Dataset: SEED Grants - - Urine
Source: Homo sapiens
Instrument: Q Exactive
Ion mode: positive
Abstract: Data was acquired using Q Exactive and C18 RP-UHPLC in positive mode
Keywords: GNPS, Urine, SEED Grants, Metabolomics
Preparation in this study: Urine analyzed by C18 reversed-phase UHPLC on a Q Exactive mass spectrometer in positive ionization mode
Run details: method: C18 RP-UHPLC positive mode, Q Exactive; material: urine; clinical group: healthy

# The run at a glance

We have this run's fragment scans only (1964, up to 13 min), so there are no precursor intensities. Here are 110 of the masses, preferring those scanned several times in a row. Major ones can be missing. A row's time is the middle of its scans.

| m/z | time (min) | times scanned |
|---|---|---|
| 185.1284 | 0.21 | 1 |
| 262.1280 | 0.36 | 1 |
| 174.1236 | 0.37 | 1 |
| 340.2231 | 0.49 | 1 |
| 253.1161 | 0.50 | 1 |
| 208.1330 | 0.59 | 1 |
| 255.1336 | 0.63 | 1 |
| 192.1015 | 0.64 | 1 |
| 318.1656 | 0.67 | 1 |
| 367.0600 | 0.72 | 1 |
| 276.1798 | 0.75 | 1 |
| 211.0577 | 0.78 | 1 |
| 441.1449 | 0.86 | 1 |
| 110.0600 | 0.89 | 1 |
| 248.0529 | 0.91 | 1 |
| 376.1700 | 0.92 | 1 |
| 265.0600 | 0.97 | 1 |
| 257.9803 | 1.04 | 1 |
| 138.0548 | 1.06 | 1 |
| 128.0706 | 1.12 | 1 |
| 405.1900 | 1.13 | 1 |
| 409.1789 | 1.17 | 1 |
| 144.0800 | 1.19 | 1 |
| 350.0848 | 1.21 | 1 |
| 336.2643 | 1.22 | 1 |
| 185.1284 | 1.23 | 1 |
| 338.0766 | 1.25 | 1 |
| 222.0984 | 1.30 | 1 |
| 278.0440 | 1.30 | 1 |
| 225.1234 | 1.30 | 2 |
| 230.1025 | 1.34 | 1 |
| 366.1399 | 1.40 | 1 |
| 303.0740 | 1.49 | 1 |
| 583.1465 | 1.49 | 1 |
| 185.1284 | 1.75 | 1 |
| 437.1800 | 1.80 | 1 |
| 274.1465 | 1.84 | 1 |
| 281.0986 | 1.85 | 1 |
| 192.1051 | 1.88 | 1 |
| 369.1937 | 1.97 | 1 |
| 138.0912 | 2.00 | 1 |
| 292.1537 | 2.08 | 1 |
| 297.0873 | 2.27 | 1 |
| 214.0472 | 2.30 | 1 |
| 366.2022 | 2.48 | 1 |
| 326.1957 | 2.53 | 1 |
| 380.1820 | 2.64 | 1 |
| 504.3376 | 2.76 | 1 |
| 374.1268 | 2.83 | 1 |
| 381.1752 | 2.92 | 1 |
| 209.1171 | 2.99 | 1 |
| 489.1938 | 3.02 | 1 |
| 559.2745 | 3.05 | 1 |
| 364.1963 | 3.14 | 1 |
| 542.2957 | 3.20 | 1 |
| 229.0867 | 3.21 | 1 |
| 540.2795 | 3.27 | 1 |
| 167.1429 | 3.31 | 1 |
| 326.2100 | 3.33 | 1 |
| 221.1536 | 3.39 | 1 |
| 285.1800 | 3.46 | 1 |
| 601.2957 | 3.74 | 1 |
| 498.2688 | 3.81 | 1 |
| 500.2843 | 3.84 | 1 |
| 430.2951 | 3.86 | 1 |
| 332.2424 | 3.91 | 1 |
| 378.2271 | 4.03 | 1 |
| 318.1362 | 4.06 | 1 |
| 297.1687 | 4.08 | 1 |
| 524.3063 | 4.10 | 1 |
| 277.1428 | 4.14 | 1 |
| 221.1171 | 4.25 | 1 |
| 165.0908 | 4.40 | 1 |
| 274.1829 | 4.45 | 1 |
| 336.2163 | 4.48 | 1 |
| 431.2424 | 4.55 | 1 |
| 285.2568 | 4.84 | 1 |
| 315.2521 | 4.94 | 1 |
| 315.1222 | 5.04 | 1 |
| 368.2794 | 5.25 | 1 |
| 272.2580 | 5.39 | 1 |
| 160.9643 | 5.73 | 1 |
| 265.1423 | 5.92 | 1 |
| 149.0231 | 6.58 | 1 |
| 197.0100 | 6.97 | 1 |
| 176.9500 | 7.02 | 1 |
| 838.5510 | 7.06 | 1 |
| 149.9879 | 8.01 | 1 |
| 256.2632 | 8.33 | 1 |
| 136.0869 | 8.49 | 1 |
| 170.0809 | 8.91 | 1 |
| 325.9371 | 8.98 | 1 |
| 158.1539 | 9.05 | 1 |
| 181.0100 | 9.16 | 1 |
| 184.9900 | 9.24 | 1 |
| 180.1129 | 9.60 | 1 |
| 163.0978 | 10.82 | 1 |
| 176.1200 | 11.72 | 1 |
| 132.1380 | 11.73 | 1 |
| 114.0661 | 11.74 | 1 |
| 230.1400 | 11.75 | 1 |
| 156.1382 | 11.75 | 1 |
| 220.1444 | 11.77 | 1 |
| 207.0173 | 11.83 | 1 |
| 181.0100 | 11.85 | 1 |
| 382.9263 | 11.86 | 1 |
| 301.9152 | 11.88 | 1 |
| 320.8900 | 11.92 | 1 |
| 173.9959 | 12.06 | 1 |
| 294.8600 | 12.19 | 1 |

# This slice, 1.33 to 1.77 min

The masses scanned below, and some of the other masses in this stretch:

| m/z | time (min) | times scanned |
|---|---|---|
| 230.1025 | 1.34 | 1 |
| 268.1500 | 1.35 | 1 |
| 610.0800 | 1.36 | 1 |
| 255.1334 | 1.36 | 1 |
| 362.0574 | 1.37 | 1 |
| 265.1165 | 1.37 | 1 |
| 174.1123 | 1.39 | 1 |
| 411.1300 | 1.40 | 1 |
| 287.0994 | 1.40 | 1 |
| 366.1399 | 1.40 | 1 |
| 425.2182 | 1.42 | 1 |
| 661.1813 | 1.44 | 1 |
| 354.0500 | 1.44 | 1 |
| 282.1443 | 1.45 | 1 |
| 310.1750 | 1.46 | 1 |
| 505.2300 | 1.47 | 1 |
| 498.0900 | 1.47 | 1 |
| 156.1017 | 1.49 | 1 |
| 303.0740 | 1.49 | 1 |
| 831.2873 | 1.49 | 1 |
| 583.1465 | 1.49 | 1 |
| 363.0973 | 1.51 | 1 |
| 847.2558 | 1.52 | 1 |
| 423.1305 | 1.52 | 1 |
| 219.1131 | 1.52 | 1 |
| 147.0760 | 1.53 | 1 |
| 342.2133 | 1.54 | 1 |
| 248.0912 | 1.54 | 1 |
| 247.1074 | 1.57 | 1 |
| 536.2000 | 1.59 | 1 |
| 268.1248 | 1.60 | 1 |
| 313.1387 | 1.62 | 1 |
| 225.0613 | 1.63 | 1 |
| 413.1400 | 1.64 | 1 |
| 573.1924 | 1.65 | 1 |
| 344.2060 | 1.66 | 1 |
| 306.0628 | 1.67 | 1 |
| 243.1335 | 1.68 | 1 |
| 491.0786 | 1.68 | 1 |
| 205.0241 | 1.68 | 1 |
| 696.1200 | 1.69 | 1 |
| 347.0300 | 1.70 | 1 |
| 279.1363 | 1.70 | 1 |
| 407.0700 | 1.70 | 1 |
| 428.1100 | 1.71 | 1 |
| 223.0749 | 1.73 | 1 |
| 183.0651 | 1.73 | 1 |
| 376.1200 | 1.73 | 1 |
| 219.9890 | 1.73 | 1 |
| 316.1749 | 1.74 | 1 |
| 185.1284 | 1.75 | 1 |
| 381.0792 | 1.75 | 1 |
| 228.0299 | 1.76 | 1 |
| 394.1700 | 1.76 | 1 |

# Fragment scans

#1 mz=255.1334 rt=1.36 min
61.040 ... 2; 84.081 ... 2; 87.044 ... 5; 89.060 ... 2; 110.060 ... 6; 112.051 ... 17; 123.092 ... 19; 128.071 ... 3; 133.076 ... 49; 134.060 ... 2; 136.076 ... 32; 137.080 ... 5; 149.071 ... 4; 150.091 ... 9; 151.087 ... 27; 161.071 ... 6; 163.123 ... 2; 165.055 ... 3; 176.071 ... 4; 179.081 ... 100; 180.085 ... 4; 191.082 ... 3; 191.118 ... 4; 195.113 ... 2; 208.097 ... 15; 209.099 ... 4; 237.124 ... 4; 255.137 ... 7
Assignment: Likely formula C12H18N2O4 ([M+H]+, ion C12H19N2O4+).
Peaks:
  87.044 = C4H7O2+
  110.060 = C6H8NO+
  123.092 = C7H11N2+
  133.076 = C8H9N2+
  136.076 = C8H10NO+
  150.091 = C9H12NO+
  151.087 = C8H11N2O+
  161.071 = C9H9N2O+
  179.081 = C9H11N2O2+ loss of C3H8O2
  208.097 = C11H14NO3+ loss of CH5NO
  255.137 = precursor

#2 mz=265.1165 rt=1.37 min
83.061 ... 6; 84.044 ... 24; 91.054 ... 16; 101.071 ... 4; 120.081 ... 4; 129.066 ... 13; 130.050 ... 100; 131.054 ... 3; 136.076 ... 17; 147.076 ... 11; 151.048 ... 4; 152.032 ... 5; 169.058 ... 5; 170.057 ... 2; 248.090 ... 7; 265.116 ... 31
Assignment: Putatively Phenylacetylglutamine (C13H16N2O4, [M+H]+): NC(=O)CCC(NC(=O)Cc1ccccc1)C(=O)O. Class: Organic acids and derivatives > Carboxylic acids and derivatives.
Peaks:
  83.061 = C4H7N2+
  84.044 = C4H6NO+
  91.054 = C7H7+ benzyl/tropylium
  101.071 = C4H9N2O+
  129.066 = C5H9N2O2+
  130.050 = C5H8NO3+
  136.076 = C8H10NO+
  147.076 = C5H11N2O3+
  265.116 = precursor

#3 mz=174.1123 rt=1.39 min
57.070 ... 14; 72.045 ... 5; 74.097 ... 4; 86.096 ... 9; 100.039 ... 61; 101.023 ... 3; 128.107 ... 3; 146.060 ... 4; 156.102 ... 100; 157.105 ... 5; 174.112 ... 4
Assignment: Likely formula C8H15NO3 ([M+H]+, ion C8H16NO3+).
Ranked candidates for C8H15NO3 [M+H]+:
  0.10 4-(butylamino)-4-oxobutanoic acid, CCCCNC(=O)CCC(=O)O
  0.90 not listed
Peaks:
  57.070 = C4H9+
  72.045 = C3H6NO+
  74.097 = C4H12N+
  86.096 = C5H12N+ loss of C3H4O3
  100.039 = C4H6NO2+ loss of C4H10O
  156.102 = C8H14NO2+ loss of H2O
  174.112 = precursor

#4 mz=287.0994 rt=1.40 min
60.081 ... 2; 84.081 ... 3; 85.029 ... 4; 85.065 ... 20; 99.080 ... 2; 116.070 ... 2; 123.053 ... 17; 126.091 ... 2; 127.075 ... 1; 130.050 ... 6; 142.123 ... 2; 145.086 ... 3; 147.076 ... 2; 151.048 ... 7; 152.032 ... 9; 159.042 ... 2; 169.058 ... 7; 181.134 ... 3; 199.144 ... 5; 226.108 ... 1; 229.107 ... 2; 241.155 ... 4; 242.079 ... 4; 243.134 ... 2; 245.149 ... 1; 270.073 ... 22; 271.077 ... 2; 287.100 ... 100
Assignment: Elutes with scan 2, and together they fit one molecule, C13H16N2O4, as [M+H]+ there and [M+Na]+ here. Tentatively Phenylacetylglutamine, NC(=O)CCC(NC(=O)Cc1ccccc1)C(=O)O (C13H16N2O4, [M+Na]+). Likely class: Carboxylic acids and derivatives.
Ranked candidates for C13H16N2O4 [M+Na]+:
  0.65 Phenylacetylglutamine, NC(=O)CCC(NC(=O)Cc1ccccc1)C(=O)O
  0.35 not listed
Peaks:
  60.081 = C3H10N+
  84.081 = C5H10N+
  85.029 = C4H5O2+
  85.065 = C5H9O+
  99.080 = C6H11O+
  116.070 = C5H10NO2+
  123.053 = C4H8N2NaO+
  126.091 = C7H12NO+
  127.075 = C7H11O2+
  130.050 = C5H8NO3+
  145.086 = C7H13O3+
  147.076 = C5H11N2O3+
  151.048 = C5H8N2NaO2+
  152.032 = C5H7NNaO3+
  159.042 = C8H8NaO2+
  169.058 = C5H10N2NaO3+
  242.079 = C12H13NNaO3+ loss of CH3NO
  270.073 = C13H13NNaO4+ loss of NH3
  287.100 = precursor

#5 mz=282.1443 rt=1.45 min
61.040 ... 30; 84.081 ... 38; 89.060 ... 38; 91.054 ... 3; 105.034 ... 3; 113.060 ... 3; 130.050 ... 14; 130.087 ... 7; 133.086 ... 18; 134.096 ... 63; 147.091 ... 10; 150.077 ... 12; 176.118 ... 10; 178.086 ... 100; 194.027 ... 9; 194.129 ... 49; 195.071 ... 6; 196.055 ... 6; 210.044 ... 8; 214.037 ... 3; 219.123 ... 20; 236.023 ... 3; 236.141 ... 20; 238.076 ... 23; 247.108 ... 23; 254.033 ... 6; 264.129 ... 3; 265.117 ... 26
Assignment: Likely formula C13H16N2O4 ([M+NH4]+, ion C13H20N3O4+).
Peaks:
  84.081 = C5H10N+
  89.060 = C4H9O2+
  130.050 = C5H8NO3+
  130.087 = C6H12NO2+
  133.086 = C6H13O3+
  134.096 = C9H12N+
  147.091 = C9H11N2+
  176.118 = C10H14N3+
  178.086 = C10H12NO2+
  194.129 = C10H16N3O+ loss of C3H4O3
  247.108 = C13H15N2O3+ loss of H2O + NH3
  265.117 = C13H17N2O4+ loss of NH3

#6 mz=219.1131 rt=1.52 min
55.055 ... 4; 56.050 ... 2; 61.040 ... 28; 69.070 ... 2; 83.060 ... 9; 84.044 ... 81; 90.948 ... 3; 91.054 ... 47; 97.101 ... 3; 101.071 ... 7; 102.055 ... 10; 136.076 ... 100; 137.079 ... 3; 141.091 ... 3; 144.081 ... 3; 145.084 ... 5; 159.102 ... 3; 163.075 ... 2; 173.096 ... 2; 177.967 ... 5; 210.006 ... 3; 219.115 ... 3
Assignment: Likely formula C12H14N2O2 ([M+H]+, ion C12H15N2O2+).
Peaks:
  55.055 = C4H7+
  83.060 = C4H7N2+
  84.044 = C4H6NO+
  91.054 = C7H7+
  101.071 = C4H9N2O+
  102.055 = C4H8NO2+
  136.076 = C8H10NO+ loss of C4H5NO

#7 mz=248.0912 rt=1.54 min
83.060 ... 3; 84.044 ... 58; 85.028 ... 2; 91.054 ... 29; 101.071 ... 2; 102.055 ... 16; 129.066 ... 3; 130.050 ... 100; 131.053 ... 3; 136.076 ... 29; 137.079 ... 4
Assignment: Tentatively N-Phenylacetylglutamic acid, O=C(O)CCC(NC(=O)Cc1ccccc1)C(=O)O or a related isomer (C13H15NO5, [M+H-H2O]+). Likely class: Carboxylic acids and derivatives.
Ranked candidates for C13H15NO5 [M+H-H2O]+:
  0.45 N-Phenylacetylglutamic acid, O=C(O)CCC(NC(=O)Cc1ccccc1)C(=O)O
  0.55 not listed
Peaks:
  84.044 = C4H6NO+
  91.054 = C7H7+
  102.055 = C4H8NO2+
  130.050 = C5H8NO3+
  136.076 = C8H10NO+

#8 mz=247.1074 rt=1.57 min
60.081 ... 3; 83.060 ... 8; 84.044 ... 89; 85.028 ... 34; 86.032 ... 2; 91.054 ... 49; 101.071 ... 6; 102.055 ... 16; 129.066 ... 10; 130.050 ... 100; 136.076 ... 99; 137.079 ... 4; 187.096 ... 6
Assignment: Phenylacetylglutamine, NC(=O)CCC(NC(=O)Cc1ccccc1)C(=O)O; C13H16N2O4, [M+H-H2O]+. No standard was run. Likely class: Carboxylic acids and derivatives.
Ranked candidates:
  0.90 Phenylacetylglutamine, NC(=O)CCC(NC(=O)Cc1ccccc1)C(=O)O as [M+H-H2O]+
  0.07 Antineoplaston A10, O=C1CCC(NC(=O)Cc2ccccc2)C(=O)N1 as [M+H]+
  0.03 not listed
Peaks:
  83.060 = C4H7N2+
  84.044 = C4H6NO+
  85.028 = C4H5O2+
  91.054 = C7H7+ benzyl/tropylium
  101.071 = C4H9N2O+
  102.055 = C4H8NO2+
  129.066 = C5H9N2O2+
  130.050 = C5H8NO3+
  136.076 = C8H10NO+

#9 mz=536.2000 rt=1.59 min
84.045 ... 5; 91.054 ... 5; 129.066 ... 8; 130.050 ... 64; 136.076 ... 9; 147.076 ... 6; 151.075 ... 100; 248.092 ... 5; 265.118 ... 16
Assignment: Small ions: 147.076 C5H11N2O3+, 136.076 C8H10NO+, 130.050 C5H8NO3+, 129.066 C5H9N2O2+, 84.045 C4H6NO+. Tentative formulas, best first: C26H31N3NaO8+, score 0.08.

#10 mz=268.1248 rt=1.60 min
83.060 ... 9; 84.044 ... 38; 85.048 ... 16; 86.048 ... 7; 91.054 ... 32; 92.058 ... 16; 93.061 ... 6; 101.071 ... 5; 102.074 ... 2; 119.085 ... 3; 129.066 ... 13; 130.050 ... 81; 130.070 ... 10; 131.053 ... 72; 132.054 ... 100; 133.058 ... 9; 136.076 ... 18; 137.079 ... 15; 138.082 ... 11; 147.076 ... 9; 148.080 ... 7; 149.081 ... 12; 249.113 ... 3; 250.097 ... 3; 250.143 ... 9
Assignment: Small ions: 149.081 C6H13O4+, 147.076 C5H11N2O3+, 130.050 C5H8NO3+, 129.066 C5H9N2O2+, 101.071 C4H9N2O+, 84.044 C4H6NO+, 83.060 C4H7N2+. Often a marker: 84.044 (glutamate or glutamine fragment); isomers are possible.

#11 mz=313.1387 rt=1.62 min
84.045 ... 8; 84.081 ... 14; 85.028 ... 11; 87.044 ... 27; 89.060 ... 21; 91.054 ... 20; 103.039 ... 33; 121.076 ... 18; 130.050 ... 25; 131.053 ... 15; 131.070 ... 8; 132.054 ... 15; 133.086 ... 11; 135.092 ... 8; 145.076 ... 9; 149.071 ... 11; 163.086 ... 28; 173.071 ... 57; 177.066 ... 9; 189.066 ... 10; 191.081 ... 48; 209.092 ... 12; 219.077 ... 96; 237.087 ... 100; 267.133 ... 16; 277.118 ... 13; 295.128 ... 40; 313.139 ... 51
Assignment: Likely formula C14H20N2O6 ([M+H]+, ion C14H21N2O6+).
Peaks:
  84.045 = C4H6NO+
  84.081 = C5H10N+
  85.028 = C4H5O2+
  87.044 = C4H7O2+
  89.060 = C4H9O2+
  91.054 = C7H7+
  103.039 = C4H7O3+
  121.076 = C7H9N2+
  130.050 = C5H8NO3+
  131.070 = C6H11O3+
  133.086 = C6H13O3+
  135.092 = C8H11N2+
  145.076 = C9H9N2+
  149.071 = C8H9N2O+
  163.086 = C9H11N2O+
  177.066 = C9H9N2O2+
  191.081 = C10H11N2O2+
  209.092 = C10H13N2O3+
  219.077 = C11H11N2O3+
  237.087 = C11H13N2O4+ loss of C3H8O2
  267.133 = C13H19N2O4+ loss of CH2O2
  277.118 = C14H17N2O4+ loss of 2 H2O
  295.128 = C14H19N2O5+ loss of H2O
  313.139 = precursor

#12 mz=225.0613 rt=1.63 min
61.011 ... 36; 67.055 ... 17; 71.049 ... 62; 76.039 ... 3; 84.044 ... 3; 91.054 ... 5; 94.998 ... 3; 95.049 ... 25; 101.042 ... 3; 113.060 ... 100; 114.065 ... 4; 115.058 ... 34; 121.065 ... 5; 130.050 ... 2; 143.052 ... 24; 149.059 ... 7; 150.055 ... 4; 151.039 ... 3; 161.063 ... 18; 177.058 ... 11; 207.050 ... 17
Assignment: Likely formula C8H16O3S2 ([M+H]+, ion C8H17O3S2+).
Peaks:
  61.011 = C2H5S+
  67.055 = C5H7+
  71.049 = C4H7O+
  91.054 = C7H7+
  95.049 = C6H7O+
  113.060 = C6H9O2+
  115.058 = C6H11S+
  121.065 = C8H9O+
  143.052 = C7H11OS+
  161.063 = C7H13O2S+ loss of CH4OS
  177.058 = C7H13O3S+ loss of CH4S
  207.050 = C8H15O2S2+ loss of H2O

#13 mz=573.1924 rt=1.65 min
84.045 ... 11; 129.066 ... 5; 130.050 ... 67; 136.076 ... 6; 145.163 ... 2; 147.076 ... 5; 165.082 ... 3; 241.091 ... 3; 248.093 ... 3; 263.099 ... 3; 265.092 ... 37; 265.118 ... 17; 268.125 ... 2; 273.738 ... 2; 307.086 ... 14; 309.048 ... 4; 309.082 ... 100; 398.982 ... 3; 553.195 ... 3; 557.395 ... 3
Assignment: Tentative formulas, best first: C24H33N2O14+, score 0.75. Under C24H33N2O14+: peaks explained: 309.082 C11H17O10+, 265.118 C13H17N2O4+, 265.092 C10H17O8+, 147.076 C5H11N2O3+, 136.076 C8H10NO+, 130.050 C5H8NO3+, 129.066 C5H9N2O2+, 84.045 C4H6NO+.

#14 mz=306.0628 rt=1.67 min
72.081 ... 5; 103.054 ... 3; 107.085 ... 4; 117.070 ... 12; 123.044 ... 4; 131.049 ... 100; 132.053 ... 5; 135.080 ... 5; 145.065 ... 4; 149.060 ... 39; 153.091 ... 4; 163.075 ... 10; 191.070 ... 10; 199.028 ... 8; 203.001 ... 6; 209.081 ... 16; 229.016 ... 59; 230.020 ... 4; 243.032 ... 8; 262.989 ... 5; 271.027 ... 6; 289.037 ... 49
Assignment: Best ion formula, uncertain: C11H16NO7S+.
Ranked candidates for C11H12O7S [M+NH4]+:
  0.16 O=C1CCC(Cc2ccc(O)c(OS(=O)(=O)O)c2)O1
  0.04 O=C1CCC(Cc2ccc(OS(=O)(=O)O)c(O)c2)O1
  0.80 not listed
Peaks:
  117.070 = C9H9+
  123.044 = C7H7O2+
  131.049 = C9H7O+
  135.080 = C9H11O+
  149.060 = C9H9O2+
  163.075 = C10H11O2+
  199.028 = C5H11O6S+
  203.001 = C7H7O5S+
  209.081 = C11H13O4+ loss of H3NO3S
  229.016 = C9H9O5S+ loss of C2H7NO2
  243.032 = C10H11O5S+ loss of CH5NO2
  271.027 = C11H11O6S+ loss of H2O + NH3
  289.037 = C11H13O7S+ loss of NH3

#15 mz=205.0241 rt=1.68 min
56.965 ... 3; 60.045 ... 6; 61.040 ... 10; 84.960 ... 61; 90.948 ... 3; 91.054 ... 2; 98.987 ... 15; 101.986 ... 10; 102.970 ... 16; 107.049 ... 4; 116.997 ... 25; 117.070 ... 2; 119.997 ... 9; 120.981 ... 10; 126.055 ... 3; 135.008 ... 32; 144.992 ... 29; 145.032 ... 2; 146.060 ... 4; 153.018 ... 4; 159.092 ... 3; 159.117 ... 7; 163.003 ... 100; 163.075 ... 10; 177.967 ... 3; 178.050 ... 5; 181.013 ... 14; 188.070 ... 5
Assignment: Probably not a sample metabolite as such: calcium adduct ion, CaC3H9N4O4+.

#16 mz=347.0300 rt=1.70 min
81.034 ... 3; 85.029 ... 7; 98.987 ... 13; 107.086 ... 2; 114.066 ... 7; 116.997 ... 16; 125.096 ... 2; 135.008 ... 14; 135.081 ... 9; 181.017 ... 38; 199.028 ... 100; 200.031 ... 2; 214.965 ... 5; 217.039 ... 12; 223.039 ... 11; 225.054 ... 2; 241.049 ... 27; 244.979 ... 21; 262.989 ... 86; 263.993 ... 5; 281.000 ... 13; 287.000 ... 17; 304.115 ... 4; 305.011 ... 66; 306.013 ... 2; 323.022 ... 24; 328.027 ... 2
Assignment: Small ions: 135.081 C9H11O+, 114.066 C4H8N3O+, 85.029 C4H5O2+.

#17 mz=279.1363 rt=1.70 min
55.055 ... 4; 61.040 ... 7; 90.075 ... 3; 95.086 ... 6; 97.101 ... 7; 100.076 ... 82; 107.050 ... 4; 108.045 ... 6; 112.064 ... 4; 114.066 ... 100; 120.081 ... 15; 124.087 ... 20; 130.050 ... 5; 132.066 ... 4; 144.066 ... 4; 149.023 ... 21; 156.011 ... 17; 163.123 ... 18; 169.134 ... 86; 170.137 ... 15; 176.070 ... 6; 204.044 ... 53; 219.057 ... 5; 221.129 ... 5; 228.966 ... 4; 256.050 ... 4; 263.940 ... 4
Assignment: Small ions: 169.134 C9H17N2O+, 163.123 C10H15N2+, 124.087 C6H10N3+, 120.081 C8H10N+, 100.076 C5H10NO+, 97.101 C7H13+, 95.086 C7H11+.

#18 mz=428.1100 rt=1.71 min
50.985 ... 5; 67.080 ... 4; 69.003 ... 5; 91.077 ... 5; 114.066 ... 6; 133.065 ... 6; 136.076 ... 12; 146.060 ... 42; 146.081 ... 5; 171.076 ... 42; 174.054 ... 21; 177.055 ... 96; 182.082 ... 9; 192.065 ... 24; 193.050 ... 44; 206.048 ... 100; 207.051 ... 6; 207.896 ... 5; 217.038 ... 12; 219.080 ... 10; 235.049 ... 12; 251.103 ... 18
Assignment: Small ions: 171.076 C7H11N2O3+, 146.081 C6H12NO3+, 136.076 C8H10NO+, 114.066 C4H8N3O+.

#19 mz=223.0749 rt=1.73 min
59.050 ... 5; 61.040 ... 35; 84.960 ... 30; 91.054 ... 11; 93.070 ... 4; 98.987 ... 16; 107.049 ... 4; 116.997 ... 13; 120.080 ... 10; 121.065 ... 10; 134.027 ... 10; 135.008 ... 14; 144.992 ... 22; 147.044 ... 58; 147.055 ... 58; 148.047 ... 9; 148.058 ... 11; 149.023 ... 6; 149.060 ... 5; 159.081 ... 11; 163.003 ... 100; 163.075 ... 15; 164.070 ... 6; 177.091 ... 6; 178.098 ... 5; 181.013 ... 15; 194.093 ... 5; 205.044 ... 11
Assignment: Best ion formula, uncertain: C7H15N2O4S+. A better scan would help confirm this. Much of the strong signal is not assigned to this ion.

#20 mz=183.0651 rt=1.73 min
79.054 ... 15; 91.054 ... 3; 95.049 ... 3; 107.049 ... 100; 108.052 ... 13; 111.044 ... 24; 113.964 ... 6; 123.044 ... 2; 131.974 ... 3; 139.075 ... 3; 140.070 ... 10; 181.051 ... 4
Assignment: Likely formula C9H10O4 ([M+H]+, ion C9H11O4+).
Peaks:
  79.054 = C6H7+
  107.049 = C7H7O+ loss of C2H4O3
  111.044 = C6H7O2+ loss of C3H4O2

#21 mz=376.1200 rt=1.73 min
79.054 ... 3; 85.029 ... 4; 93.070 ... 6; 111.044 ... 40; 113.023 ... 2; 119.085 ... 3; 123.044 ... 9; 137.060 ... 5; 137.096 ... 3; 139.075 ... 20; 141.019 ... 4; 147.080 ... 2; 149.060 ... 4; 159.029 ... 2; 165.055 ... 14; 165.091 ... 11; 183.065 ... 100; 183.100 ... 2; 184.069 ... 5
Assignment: Small ions: 123.044 C7H7O2+, 111.044 C6H7O2+, 93.070 C7H9+. Tentative formulas, best first: C19H22NO5S+, score 0.15.

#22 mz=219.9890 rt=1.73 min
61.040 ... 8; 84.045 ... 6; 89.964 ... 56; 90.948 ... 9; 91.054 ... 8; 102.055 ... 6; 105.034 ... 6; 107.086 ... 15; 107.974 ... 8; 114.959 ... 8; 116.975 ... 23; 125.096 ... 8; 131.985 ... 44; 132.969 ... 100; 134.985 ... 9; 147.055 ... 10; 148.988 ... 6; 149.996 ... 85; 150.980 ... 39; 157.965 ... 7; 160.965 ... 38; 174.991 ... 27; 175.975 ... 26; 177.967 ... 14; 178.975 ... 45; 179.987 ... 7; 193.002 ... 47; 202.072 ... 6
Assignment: Probably not a sample metabolite as such: iron adduct ion, FeC3H8N4O4+.

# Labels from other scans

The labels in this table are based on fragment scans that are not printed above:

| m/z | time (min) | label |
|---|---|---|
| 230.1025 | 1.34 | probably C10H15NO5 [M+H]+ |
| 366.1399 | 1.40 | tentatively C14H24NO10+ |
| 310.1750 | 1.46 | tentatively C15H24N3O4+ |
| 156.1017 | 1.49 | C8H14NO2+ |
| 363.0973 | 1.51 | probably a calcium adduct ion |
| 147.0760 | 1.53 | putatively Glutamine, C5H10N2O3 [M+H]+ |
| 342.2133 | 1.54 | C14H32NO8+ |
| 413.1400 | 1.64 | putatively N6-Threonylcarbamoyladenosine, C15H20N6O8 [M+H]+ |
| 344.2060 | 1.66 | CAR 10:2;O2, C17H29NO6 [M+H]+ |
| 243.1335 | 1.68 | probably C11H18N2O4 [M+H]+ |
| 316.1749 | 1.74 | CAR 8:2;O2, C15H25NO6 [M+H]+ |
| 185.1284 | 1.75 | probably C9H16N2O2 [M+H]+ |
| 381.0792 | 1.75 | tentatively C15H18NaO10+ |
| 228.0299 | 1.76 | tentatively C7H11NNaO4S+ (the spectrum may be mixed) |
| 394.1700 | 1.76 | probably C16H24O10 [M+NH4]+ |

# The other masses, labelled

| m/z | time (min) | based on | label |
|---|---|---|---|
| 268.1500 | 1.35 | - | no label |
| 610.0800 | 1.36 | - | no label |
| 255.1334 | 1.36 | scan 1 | probably C12H18N2O4 [M+H]+ |
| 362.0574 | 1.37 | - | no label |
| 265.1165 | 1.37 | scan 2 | putatively Phenylacetylglutamine, C13H16N2O4 [M+H]+ |
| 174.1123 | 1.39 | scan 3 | probably C8H15NO3 [M+H]+ |
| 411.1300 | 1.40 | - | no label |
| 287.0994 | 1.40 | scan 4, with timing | probably [M+Na]+ of the molecule that gives 265.1165 (putatively Phenylacetylglutamine) |
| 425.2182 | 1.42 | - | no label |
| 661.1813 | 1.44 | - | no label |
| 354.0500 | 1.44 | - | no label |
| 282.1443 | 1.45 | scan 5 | probably C13H16N2O4 [M+NH4]+ |
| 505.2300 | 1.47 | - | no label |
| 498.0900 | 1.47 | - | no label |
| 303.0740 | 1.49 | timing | probably [M+K]+ of the molecule that gives 282.1443 (C13H16N2O4) |
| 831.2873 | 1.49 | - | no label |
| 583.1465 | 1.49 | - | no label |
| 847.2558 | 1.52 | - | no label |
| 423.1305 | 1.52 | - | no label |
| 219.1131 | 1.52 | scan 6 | probably C12H14N2O2 [M+H]+ |
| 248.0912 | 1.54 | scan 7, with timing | tentatively N-Phenylacetylglutamic acid or an isomer, C13H15NO5 [M+H-H2O]+, though it may just be [M+H-NH3]+ of the molecule that gives 247.1074 (Phenylacetylglutamine) |
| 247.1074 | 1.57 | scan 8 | Phenylacetylglutamine, C13H16N2O4 [M+H-H2O]+ |
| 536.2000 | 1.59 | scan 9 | no label |
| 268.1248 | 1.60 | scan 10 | no label |
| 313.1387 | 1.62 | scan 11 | probably C14H20N2O6 [M+H]+ |
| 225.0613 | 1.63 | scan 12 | probably C8H16O3S2 [M+H]+ |
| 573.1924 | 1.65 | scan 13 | no label |
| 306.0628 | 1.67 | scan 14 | tentatively C11H16NO7S+ |
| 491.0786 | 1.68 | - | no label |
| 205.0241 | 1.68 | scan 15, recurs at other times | probably a calcium adduct ion (perhaps background, or a peak's tail) |
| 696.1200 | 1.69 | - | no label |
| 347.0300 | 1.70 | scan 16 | no label |
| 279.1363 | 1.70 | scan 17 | no label |
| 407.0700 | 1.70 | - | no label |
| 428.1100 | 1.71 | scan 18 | no label |
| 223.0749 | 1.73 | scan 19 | tentatively C7H15N2O4S+ (the spectrum may be mixed) |
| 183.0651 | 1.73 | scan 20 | probably C9H10O4 [M+H]+ |
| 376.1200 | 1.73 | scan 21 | no label |
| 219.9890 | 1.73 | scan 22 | probably an iron adduct ion |

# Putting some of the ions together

- At 1.37 min, 2 masses probably come from one molecule, putatively Phenylacetylglutamine (C13H16N2O4): 265.1165 [M+H]+ and 287.0994 [M+Na]+.
- At 1.45 min, 2 masses probably come from one molecule, C13H16N2O4: 282.1443 [M+NH4]+ and 303.0740 [M+K]+.